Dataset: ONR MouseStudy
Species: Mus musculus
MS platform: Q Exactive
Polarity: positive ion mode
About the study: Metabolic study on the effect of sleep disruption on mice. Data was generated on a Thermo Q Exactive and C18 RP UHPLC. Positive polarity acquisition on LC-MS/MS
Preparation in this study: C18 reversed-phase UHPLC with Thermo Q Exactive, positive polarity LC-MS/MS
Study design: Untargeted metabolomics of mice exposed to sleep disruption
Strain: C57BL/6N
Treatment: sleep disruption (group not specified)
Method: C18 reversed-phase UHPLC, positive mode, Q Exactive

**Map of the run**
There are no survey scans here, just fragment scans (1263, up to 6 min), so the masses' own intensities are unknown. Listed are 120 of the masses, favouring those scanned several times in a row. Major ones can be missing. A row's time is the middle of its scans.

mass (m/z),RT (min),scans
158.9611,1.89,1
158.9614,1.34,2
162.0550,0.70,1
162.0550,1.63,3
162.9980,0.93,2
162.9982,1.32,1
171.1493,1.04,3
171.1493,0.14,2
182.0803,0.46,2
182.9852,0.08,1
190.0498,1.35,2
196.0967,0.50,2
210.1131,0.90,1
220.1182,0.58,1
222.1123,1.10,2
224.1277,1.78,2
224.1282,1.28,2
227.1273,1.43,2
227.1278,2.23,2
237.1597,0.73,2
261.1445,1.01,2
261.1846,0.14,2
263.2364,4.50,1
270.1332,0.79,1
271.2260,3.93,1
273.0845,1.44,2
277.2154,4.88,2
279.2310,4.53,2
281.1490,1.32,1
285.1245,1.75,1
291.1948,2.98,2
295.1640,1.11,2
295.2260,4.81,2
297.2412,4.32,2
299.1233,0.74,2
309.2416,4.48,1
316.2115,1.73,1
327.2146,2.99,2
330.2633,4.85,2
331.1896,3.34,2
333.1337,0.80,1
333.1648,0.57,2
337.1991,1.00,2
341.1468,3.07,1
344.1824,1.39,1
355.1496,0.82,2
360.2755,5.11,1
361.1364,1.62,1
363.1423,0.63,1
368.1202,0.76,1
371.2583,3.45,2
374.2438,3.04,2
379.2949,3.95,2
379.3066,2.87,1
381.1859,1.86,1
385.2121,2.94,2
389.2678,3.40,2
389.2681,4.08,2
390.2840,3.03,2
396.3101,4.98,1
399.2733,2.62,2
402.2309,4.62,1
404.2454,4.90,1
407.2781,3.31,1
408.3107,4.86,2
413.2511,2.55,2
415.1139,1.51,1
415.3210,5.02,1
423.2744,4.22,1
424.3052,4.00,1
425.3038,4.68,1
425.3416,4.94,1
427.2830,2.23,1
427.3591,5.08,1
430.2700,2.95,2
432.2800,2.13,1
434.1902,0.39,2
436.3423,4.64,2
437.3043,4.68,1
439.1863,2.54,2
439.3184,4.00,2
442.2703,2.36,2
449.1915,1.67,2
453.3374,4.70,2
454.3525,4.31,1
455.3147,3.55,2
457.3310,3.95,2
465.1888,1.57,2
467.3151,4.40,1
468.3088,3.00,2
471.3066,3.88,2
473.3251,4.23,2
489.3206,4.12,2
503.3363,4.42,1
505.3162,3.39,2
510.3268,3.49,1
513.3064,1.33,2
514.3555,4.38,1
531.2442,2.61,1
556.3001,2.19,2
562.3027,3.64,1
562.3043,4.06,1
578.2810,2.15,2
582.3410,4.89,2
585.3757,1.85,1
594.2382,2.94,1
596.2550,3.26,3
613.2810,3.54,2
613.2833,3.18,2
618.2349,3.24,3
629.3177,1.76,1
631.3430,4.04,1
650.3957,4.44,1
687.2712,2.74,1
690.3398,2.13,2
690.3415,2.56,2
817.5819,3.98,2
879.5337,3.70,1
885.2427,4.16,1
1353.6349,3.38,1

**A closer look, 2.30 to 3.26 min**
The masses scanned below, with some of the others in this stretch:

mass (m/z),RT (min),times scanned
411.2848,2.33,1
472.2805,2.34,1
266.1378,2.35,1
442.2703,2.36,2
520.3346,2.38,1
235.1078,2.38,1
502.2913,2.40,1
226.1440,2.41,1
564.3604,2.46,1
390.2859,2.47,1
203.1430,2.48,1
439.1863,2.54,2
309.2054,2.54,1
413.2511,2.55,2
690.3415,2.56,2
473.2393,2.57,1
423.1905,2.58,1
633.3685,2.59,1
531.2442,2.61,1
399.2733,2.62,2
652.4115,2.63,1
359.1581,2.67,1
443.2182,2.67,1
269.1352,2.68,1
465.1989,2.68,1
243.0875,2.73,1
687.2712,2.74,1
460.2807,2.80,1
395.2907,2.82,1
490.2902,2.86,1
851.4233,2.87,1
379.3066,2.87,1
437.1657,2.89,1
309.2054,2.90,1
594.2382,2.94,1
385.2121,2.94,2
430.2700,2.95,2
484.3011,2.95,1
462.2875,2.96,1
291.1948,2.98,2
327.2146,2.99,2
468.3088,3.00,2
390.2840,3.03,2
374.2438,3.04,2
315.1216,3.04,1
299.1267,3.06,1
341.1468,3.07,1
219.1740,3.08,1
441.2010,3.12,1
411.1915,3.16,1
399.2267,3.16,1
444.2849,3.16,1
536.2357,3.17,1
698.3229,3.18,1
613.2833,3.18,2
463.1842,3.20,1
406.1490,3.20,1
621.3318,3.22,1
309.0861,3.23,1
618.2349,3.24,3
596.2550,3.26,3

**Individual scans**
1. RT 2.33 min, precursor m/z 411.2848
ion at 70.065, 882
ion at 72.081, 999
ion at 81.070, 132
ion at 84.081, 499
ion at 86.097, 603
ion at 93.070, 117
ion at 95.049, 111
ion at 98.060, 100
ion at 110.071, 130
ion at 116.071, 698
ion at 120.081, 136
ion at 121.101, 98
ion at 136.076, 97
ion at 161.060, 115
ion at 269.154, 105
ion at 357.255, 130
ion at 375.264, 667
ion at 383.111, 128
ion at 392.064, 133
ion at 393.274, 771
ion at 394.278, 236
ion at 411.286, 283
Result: Best ion formula, uncertain: C22H39N2O5+.
Peaks:
411.286 = C22H39N2O5+ (precursor)
393.274 = C22H37N2O4+ loss of H2O
375.264 = C22H35N2O3+ loss of 2 H2O
357.255 = C22H33N2O2+ loss of 3 H2O
161.060 = C10H9O2+
136.076 = C8H10NO+
121.101 = C9H13+
120.081 = C8H10N+
116.071 = C5H10NO2+
98.060 = C5H8NO+
95.049 = C6H7O+
93.070 = C7H9+
86.097 = C5H12N+
84.081 = C5H10N+
81.070 = C6H9+
72.081 = C4H10N+
70.065 = C4H8N+

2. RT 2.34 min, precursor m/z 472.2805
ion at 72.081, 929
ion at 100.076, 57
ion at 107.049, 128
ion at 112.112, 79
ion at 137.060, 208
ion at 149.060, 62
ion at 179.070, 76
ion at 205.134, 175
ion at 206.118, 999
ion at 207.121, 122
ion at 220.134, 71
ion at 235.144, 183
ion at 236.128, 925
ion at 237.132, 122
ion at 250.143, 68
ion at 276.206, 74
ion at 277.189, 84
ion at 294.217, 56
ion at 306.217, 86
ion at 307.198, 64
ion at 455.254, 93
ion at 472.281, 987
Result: Ion C26H38N3O5+, likely [M+H]+ of C26H37N3O5; structure open.
Peaks:
472.281 = C26H38N3O5+ (precursor)
455.254 = C26H35N2O5+ loss of NH3
306.217 = C17H28N3O2+ loss of C9H10O3
294.217 = C16H28N3O2+ loss of C10H10O3
276.206 = C16H26N3O+ loss of C10H12O4
250.143 = C14H20NO3+
236.128 = C13H18NO3+
235.144 = C13H19N2O2+
220.134 = C13H18NO2+
206.118 = C12H16NO2+
205.134 = C12H17N2O+
179.070 = C10H11O3+
149.060 = C9H9O2+
137.060 = C8H9O2+
112.112 = C7H14N+
107.049 = C7H7O+
100.076 = C5H10NO+
72.081 = C4H10N+
Possible structures for C26H37N3O5 [M+H]+ (probability):
COc1cc(CCC(=O)NCCCN(CCCCN)C(=O)CCc2ccc(O)cc2)ccc1O (in silico) 0.12
COc1cc(CCC(=O)N(CCCCN)CCCNC(=O)CCc2ccc(O)cc2)ccc1O (in silico) 0.05
something else 0.83

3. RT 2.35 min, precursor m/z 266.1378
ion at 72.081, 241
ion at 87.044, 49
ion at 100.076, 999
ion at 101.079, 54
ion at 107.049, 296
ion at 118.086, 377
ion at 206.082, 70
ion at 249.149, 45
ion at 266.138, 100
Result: Composition C14H20NO4+; not identified further.
Peaks:
266.138 = C14H20NO4+ (precursor)
206.082 = C11H12NO3+ loss of C3H8O
118.086 = C5H12NO2+ loss of C9H8O2
107.049 = C7H7O+ loss of C7H13NO3
100.076 = C5H10NO+ loss of C9H10O3
87.044 = C4H7O2+ loss of C10H13NO2
72.081 = C4H10N+ loss of C10H10O4

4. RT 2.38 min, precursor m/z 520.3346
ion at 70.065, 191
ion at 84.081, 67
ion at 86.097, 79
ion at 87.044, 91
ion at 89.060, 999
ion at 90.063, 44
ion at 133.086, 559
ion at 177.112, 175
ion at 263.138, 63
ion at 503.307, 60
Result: Composition C22H50NO12+; not identified further.
Peaks:
503.307 = C22H47O12+ loss of NH3
177.112 = C8H17O4+
133.086 = C6H13O3+
89.060 = C4H9O2+
87.044 = C4H7O2+

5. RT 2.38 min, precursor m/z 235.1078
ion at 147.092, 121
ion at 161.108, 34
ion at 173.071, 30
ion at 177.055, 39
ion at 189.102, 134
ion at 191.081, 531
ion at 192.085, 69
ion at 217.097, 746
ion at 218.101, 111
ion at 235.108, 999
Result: Composition C12H15N2O3+; not identified further.
Peaks:
235.108 = C12H15N2O3+ (precursor)
217.097 = C12H13N2O2+ loss of H2O
191.081 = C10H11N2O2+ loss of C2H4O
189.102 = C11H13N2O+ loss of CH2O2
177.055 = C10H9O3+ loss of C2H6N2
173.071 = C10H9N2O+ loss of C2H6O2
161.108 = C10H13N2+ loss of C2H2O3
147.092 = C9H11N2+ loss of C3H4O3

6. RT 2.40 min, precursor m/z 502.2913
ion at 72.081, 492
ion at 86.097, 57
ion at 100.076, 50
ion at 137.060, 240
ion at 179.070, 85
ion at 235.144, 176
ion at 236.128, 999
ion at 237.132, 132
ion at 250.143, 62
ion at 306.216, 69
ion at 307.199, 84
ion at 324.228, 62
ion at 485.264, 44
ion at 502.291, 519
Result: Ion C27H40N3O6+, likely [M+H]+ of C27H39N3O6; structure open.
Peaks:
502.291 = C27H40N3O6+ (precursor)
485.264 = C27H37N2O6+ loss of NH3
324.228 = C17H30N3O3+ loss of C10H10O3
306.216 = C17H28N3O2+ loss of C10H12O4
250.143 = C14H20NO3+
236.128 = C13H18NO3+
235.144 = C13H19N2O2+
179.070 = C10H11O3+
137.060 = C8H9O2+
100.076 = C5H10NO+
86.097 = C5H12N+
72.081 = C4H10N+
Possible structures for C27H39N3O6 [M+H]+ (probability):
COc1cc(CCC(=O)NCCCCNCCCNC(=O)CCc2ccc(O)c(OC)c2)ccc1O (in silico) 0.16
COc1ccc(CCC(=O)NCCCCNCCCNC(=O)CCc2ccc(OC)c(O)c2)cc1O (in silico) 0.03
something else 0.81

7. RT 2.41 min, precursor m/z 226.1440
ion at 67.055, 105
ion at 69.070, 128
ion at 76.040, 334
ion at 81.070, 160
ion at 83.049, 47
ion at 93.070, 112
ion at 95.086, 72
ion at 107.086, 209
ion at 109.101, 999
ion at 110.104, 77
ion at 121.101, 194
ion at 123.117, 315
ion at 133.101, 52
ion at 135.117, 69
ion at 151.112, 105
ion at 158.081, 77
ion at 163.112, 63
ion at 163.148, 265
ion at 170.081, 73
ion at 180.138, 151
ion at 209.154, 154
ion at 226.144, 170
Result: Composition C12H20NO3+; not identified further.
Peaks:
226.144 = C12H20NO3+ (precursor)
180.138 = C11H18NO+ loss of CH2O2
170.081 = C8H12NO3+ loss of C4H8
163.112 = C11H15O+ loss of CH5NO2
158.081 = C7H12NO3+ loss of C5H8
151.112 = C10H15O+ loss of C2H5NO2
135.117 = C10H15+ loss of C2H5NO3
133.101 = C10H13+ loss of C2H7NO3
123.117 = C9H15+ loss of C3H5NO3
121.101 = C9H13+ loss of C3H7NO3
109.101 = C8H13+ loss of C4H7NO3
107.086 = C8H11+ loss of C4H9NO3
95.086 = C7H11+ loss of C5H9NO3
93.070 = C7H9+ loss of C5H11NO3
83.049 = C5H7O+ loss of C7H13NO2
81.070 = C6H9+ loss of C6H11NO3
76.040 = C2H6NO2+ loss of C10H14O
69.070 = C5H9+ loss of C7H11NO3
67.055 = C5H7+ loss of C7H13NO3

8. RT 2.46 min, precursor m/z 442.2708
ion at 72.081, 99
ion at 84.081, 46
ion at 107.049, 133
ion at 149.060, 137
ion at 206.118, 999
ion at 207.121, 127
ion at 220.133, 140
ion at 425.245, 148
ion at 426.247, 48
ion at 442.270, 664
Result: Ion C25H36N3O4+, likely [M+H]+ of C25H35N3O4; structure open.
Peaks:
442.270 = C25H36N3O4+ (precursor)
425.245 = C25H33N2O4+ loss of NH3
220.133 = C13H18NO2+
206.118 = C12H16NO2+
149.060 = C9H9O2+
107.049 = C7H7O+
84.081 = C5H10N+
72.081 = C4H10N+
Possible structures for C25H35N3O4 [M+H]+ (probability):
O=C(CCc1ccccc1O)NCCCCNCCCNC(=O)CCc1ccccc1O (in silico) 0.14
something else 0.86

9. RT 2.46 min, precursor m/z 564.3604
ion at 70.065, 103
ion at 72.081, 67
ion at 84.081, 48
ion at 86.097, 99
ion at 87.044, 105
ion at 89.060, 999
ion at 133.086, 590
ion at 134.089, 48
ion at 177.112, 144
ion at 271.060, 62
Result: Composition C24H54NO13+; not identified further.
Peaks:
177.112 = C8H17O4+
133.086 = C6H13O3+
89.060 = C4H9O2+
87.044 = C4H7O2+

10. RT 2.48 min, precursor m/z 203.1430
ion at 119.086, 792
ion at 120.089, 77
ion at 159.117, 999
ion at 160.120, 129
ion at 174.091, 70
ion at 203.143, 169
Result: Composition C14H19O+; not identified further.
Peaks:
203.143 = C14H19O+ (precursor)
159.117 = C12H15+ loss of C2H4O
119.086 = C9H11+ loss of C5H8O

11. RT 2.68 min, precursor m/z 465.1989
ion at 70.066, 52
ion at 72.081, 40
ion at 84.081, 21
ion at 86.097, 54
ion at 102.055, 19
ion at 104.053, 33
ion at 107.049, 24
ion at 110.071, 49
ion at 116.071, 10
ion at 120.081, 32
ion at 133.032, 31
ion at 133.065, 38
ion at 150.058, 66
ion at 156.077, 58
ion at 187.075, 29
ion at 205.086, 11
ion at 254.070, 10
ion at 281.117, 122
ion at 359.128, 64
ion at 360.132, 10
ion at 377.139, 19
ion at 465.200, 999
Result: Composition C24H30N2NaO6+; not identified further. Another ion of the same compound would help confirm this.
Peaks:
465.200 = C24H30N2NaO6+ (precursor)
377.139 = C23H21O5+
359.128 = C23H19O4+
205.086 = C12H13O3+
187.075 = C12H11O2+
133.065 = C9H9O+
120.081 = C8H10N+
116.071 = C5H10NO2+
107.049 = C7H7O+
102.055 = C4H8NO2+
86.097 = C5H12N+
84.081 = C5H10N+
72.081 = C4H10N+
70.066 = C4H8N+

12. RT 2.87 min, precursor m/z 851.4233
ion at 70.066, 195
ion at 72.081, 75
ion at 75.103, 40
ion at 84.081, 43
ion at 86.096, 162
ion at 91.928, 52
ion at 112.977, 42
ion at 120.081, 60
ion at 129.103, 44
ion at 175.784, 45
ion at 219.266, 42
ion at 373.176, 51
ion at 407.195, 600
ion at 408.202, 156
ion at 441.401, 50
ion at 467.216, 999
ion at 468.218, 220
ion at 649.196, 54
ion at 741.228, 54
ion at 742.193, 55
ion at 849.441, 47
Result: Low-mass fragments fit 120.081 C8H10N+, 86.096 C5H12N+, 72.081 C4H10N+, 70.066 C4H8N+. Commonly read as 86.096 (leucine or isoleucine immonium), 70.066 (proline immonium), though other structures fit.

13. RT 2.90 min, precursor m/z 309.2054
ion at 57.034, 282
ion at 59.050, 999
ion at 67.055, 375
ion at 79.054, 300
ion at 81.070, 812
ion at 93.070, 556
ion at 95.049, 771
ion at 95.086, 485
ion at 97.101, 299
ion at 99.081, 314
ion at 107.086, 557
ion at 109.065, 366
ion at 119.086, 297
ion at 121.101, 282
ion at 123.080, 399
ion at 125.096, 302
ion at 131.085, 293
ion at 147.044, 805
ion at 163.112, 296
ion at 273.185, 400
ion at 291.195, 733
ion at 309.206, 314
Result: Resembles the [M+H-H2O]+ spectrum of FA 18:3;O2 (m/z 293.2111); the precursor differs by +O. Ion formula C18H29O4+. The scaffold is a hypothesis.
Peaks:
309.206 = C18H29O4+ (precursor)
291.195 = C18H27O3+ loss of H2O
163.112 = C11H15O+ loss of C7H14O3
131.085 = C10H11+ loss of C8H18O4
125.096 = C8H13O+ loss of C10H16O3
123.080 = C8H11O+ loss of C10H18O3
121.101 = C9H13+ loss of C9H16O4
119.086 = C9H11+ loss of C9H18O4
109.065 = C7H9O+
107.086 = C8H11+
99.081 = C6H11O+
97.101 = C7H13+
95.086 = C7H11+
95.049 = C6H7O+
93.070 = C7H9+
81.070 = C6H9+
79.054 = C6H7+
67.055 = C5H7+
57.034 = C3H5O+

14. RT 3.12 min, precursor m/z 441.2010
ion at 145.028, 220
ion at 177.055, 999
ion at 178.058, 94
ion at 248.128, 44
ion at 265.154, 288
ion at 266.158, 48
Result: [M+H]+ of Diferuloyl putrescine (C24H28N2O6); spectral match. COc1cc(C=CC(=O)NCCCCNC(=O)C=Cc2ccc(O)c(OC)c2)ccc1O Regioisomers cannot be ruled out by MS2.
Peaks:
265.154 = C14H21N2O3+ loss of C10H8O3
248.128 = C14H18NO3+ loss of C10H11NO3
177.055 = C10H9O3+ feruloyl acylium
145.028 = C9H5O2+

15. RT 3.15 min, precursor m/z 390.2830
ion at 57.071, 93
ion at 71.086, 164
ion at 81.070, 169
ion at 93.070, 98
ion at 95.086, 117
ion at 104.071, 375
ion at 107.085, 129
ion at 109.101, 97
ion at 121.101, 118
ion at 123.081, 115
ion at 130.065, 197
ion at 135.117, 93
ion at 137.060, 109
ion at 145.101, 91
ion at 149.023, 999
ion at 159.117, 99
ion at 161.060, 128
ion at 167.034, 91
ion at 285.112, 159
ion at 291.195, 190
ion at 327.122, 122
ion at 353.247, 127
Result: Best ion formula, uncertain: C20H40NO6+. This scan alone may not settle the call.
Peaks:
291.195 = C18H27O3+
167.034 = C8H7O4+
161.060 = C10H9O2+
159.117 = C12H15+
149.023 = C8H5O3+
145.101 = C11H13+
137.060 = C8H9O2+
135.117 = C10H15+
123.081 = C8H11O+
121.101 = C9H13+
109.101 = C8H13+
107.085 = C8H11+
95.086 = C7H11+
93.070 = C7H9+
81.070 = C6H9+
71.086 = C5H11+
57.071 = C4H9+

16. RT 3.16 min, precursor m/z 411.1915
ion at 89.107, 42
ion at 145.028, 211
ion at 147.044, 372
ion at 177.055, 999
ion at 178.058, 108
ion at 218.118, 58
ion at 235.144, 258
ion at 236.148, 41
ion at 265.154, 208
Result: Likely COc1cc(C=CC(=O)NCCCCNC(=O)C=Cc2ccc(O)cc2)ccc1O (C23H26N2O5, [M+H]+).
Peaks:
265.154 = C14H21N2O3+ loss of C9H6O2
235.144 = C13H19N2O2+ loss of C10H8O3
218.118 = C13H16NO2+ loss of C10H11NO3
177.055 = C10H9O3+ feruloyl acylium
147.044 = C9H7O2+ coumaroyl acylium
145.028 = C9H5O2+
89.107 = C4H13N2+
Possible structures for C23H26N2O5 [M+H]+ (probability):
COc1cc(C=CC(=O)NCCCCNC(=O)C=Cc2ccc(O)cc2)ccc1O 0.72
Coumaroyl feruloylputrescine, COc1cc(C=CC(=O)N(CCCCN)C(=O)C=Cc2ccc(O)cc2)ccc1O 0.04
something else 0.24

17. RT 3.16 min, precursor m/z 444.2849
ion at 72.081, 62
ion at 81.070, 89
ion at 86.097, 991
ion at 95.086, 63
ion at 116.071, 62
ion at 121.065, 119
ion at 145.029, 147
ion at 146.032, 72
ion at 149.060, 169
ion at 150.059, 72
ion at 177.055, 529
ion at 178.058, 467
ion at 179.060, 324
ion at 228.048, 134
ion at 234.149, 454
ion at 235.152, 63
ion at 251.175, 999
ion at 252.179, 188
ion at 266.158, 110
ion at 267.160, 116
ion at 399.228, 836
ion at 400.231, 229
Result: Losses from the precursor: C2H7N to 399.228. Low-mass fragments fit 116.071 C5H10NO2+, 95.086 C7H11+, 86.097 C5H12N+, 81.070 C6H9+, 72.081 C4H10N+. Commonly read as 86.097 (leucine or isoleucine immonium), though other structures fit.

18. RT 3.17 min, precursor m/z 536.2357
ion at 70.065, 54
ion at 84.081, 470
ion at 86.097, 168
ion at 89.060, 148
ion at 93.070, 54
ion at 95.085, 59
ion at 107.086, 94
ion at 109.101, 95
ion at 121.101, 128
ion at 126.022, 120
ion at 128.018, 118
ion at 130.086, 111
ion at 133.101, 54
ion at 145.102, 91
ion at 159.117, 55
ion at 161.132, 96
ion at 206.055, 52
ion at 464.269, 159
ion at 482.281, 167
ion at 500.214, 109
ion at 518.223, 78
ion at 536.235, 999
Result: Losses from the precursor: 2 H2O to 500.214. Low-mass fragments fit 161.132 C12H17+, 159.117 C12H15+, 145.102 C11H13+, 133.101 C10H13+, 121.101 C9H13+, 109.101 C8H13+, 107.086 C8H11+, 95.085 C7H11+, 93.070 C7H9+, 89.060 C4H9O2+, 86.097 C5H12N+, 84.081 C5H10N+, 70.065 C4H8N+. Commonly read as 89.060 (polyethylene glycol unit), 84.081 (lysine or pipecolate immonium), though other structures fit.

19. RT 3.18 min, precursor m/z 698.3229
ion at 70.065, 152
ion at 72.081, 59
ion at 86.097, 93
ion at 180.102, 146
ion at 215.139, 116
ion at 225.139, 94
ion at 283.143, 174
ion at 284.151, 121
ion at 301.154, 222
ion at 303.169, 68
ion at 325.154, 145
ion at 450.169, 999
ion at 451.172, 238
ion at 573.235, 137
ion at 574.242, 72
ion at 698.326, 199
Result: Ion C35H48N5O8S+, likely [M+H]+ of C35H47N5O8S; structure open. Likely class: Tetrapyrroles and derivatives.
Peaks:
698.326 = C35H48N5O8S+ (precursor)
574.242 = C33H36NO8+
573.235 = C28H37N4O7S+ loss of C7H11NO
450.169 = C21H28N3O6S+
215.139 = C10H19N2O3+
180.102 = C10H14NO2+
86.097 = C5H12N+
72.081 = C4H10N+
70.065 = C4H8N+

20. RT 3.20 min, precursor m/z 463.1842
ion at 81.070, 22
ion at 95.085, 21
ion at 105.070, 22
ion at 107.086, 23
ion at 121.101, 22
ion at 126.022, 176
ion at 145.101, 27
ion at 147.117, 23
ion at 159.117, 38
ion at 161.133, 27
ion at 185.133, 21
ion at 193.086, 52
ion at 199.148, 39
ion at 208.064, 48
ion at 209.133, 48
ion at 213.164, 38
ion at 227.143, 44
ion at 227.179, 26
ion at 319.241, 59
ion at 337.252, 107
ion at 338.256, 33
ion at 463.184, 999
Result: Elutes with scan 14, and the two masses fit one molecule, C24H28N2O6, as [M+H]+ there and [M+Na]+ here. Tentatively Diferuloyl putrescine, COc1cc(C=CC(=O)NCCCCNC(=O)C=Cc2ccc(O)c(OC)c2)ccc1O (C24H28N2O6, [M+Na]+). This scan alone may not settle the call.
Peaks:
463.184 = C24H28N2NaO6+ (precursor)
227.179 = C17H23+
227.143 = C16H19O+
213.164 = C16H21+
209.133 = C16H17+
208.064 = C13H8N2O+•
199.148 = C15H19+
193.086 = C11H13O3+
185.133 = C14H17+
161.133 = C12H17+
159.117 = C12H15+
147.117 = C11H15+
145.101 = C11H13+
121.101 = C9H13+
107.086 = C8H11+
105.070 = C8H9+
95.085 = C7H11+
81.070 = C6H9+
Possible structures for C24H28N2O6 [M+Na]+ (probability):
Diferuloyl putrescine, COc1cc(C=CC(=O)NCCCCNC(=O)C=Cc2ccc(O)c(OC)c2)ccc1O 0.61
COc1ccc(C=CC(=O)NCCCCNC(=O)C=Cc2ccc(OC)c(O)c2)cc1O 0.04
something else 0.35

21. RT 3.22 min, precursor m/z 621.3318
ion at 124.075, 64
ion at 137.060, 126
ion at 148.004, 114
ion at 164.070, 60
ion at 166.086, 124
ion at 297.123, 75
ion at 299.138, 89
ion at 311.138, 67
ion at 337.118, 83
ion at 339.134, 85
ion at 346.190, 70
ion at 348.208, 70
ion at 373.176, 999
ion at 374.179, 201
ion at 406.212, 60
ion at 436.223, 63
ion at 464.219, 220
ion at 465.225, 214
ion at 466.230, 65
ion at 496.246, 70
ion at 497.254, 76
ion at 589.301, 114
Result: Best ion formula, uncertain: C34H45N4O7+.
Peaks:
589.301 = C33H41N4O6+ loss of CH4O
497.254 = C29H37O7+ loss of C5H8N4
465.225 = C28H33O6+ loss of C6H12N4O
436.223 = C25H30N3O4+ loss of C9H15NO3
406.212 = C24H28N3O3+
373.176 = C20H25N2O5+
348.208 = C22H26N3O+
346.190 = C22H24N3O+
339.134 = C19H19N2O4+
337.118 = C19H17N2O4+
311.138 = C18H19N2O3+
299.138 = C17H19N2O3+
297.123 = C17H17N2O3+
166.086 = C9H12NO2+
164.070 = C9H10NO2+
137.060 = C8H9O2+
124.075 = C7H10NO+

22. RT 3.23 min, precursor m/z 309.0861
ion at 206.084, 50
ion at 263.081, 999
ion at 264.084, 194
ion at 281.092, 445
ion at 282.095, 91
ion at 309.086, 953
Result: Likely Flazin, O=C(O)c1cc2c([nH]c3ccccc32)c(-c2ccc(CO)o2)n1 (C17H12N2O4, [M+H]+).
Peaks:
309.086 = C17H13N2O4+ (precursor)
281.092 = C16H13N2O3+ loss of CO
263.081 = C16H11N2O2+ loss of CH2O2
Possible structures for C17H12N2O4 [M+H]+ (probability):
Flazin, O=C(O)c1cc2c([nH]c3ccccc32)c(-c2ccc(CO)o2)n1 0.75
something else 0.25

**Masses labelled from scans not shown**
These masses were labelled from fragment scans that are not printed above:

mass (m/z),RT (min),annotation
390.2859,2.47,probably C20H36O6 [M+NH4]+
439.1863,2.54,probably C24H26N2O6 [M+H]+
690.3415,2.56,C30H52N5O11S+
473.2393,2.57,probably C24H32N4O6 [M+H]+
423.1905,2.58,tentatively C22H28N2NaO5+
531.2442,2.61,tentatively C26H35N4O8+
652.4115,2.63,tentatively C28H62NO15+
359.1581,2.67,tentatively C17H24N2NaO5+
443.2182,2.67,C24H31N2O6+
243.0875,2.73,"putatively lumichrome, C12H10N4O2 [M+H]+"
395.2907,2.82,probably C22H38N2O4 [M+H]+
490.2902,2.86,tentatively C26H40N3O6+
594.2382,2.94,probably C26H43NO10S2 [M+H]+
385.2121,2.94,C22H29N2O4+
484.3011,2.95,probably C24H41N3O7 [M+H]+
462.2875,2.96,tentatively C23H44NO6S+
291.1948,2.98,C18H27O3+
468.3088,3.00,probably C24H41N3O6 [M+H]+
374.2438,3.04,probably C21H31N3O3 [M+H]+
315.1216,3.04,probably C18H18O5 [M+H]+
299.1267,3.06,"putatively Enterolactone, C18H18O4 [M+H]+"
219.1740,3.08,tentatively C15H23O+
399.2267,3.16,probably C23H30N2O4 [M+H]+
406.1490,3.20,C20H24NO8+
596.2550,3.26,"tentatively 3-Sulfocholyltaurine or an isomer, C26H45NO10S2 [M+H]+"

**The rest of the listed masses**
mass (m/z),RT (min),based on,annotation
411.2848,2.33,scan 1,tentatively C22H39N2O5+
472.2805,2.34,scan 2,probably C26H37N3O5 [M+H]+
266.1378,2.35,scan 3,C14H20NO4+
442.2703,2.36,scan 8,probably C25H35N3O4 [M+H]+
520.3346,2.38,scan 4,C22H50NO12+
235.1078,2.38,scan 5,C12H15N2O3+
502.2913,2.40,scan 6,probably C27H39N3O6 [M+H]+
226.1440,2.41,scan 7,C12H20NO3+
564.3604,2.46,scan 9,C24H54NO13+
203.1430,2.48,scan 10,C14H19O+
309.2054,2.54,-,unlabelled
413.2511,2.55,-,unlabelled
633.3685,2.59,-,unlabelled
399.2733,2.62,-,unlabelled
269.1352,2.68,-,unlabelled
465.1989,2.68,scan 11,probably C24H30N2NaO6+
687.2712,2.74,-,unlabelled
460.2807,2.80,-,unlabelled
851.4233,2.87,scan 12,unlabelled
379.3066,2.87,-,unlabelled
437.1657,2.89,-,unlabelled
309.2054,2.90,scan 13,C18H29O4+
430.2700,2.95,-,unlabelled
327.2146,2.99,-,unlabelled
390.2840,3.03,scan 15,tentatively C20H40NO6+
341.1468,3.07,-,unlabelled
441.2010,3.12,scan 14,"putatively Diferuloyl putrescine, C24H28N2O6 [M+H]+"
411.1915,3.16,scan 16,"likely COc1cc(C=CC(=O)NCCCCNC(=O)C=Cc2ccc(O)cc2)ccc1O, C23H26N2O5 [M+H]+"
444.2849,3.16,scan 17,unlabelled
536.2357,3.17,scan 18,unlabelled
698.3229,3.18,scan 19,probably C35H47N5O8S [M+H]+
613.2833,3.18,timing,probably [M+NH4]+ of the molecule that gives 596.2550 (tentatively 3-Sulfocholyltaurine or an isomer)
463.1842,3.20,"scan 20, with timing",probably [M+Na]+ of the molecule that gives 441.2010 (putatively Diferuloyl putrescine)
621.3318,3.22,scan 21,tentatively C34H45N4O7+
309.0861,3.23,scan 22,"likely Flazin, C17H12N2O4 [M+H]+"
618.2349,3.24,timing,probably [M+Na]+ of the molecule that gives 596.2550 (tentatively 3-Sulfocholyltaurine or an isomer)

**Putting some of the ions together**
- At 3.12 min, 2 masses probably come from one molecule, putatively Diferuloyl putrescine (C24H28N2O6): 441.2010 [M+H]+ and 463.1842 [M+Na]+.
- At 3.26 min, 3 masses probably come from one molecule, tentatively 3-Sulfocholyltaurine or an isomer (C26H45NO10S2): 596.2550 [M+H]+, 618.2349 [M+Na]+ and 613.2833 [M+NH4]+.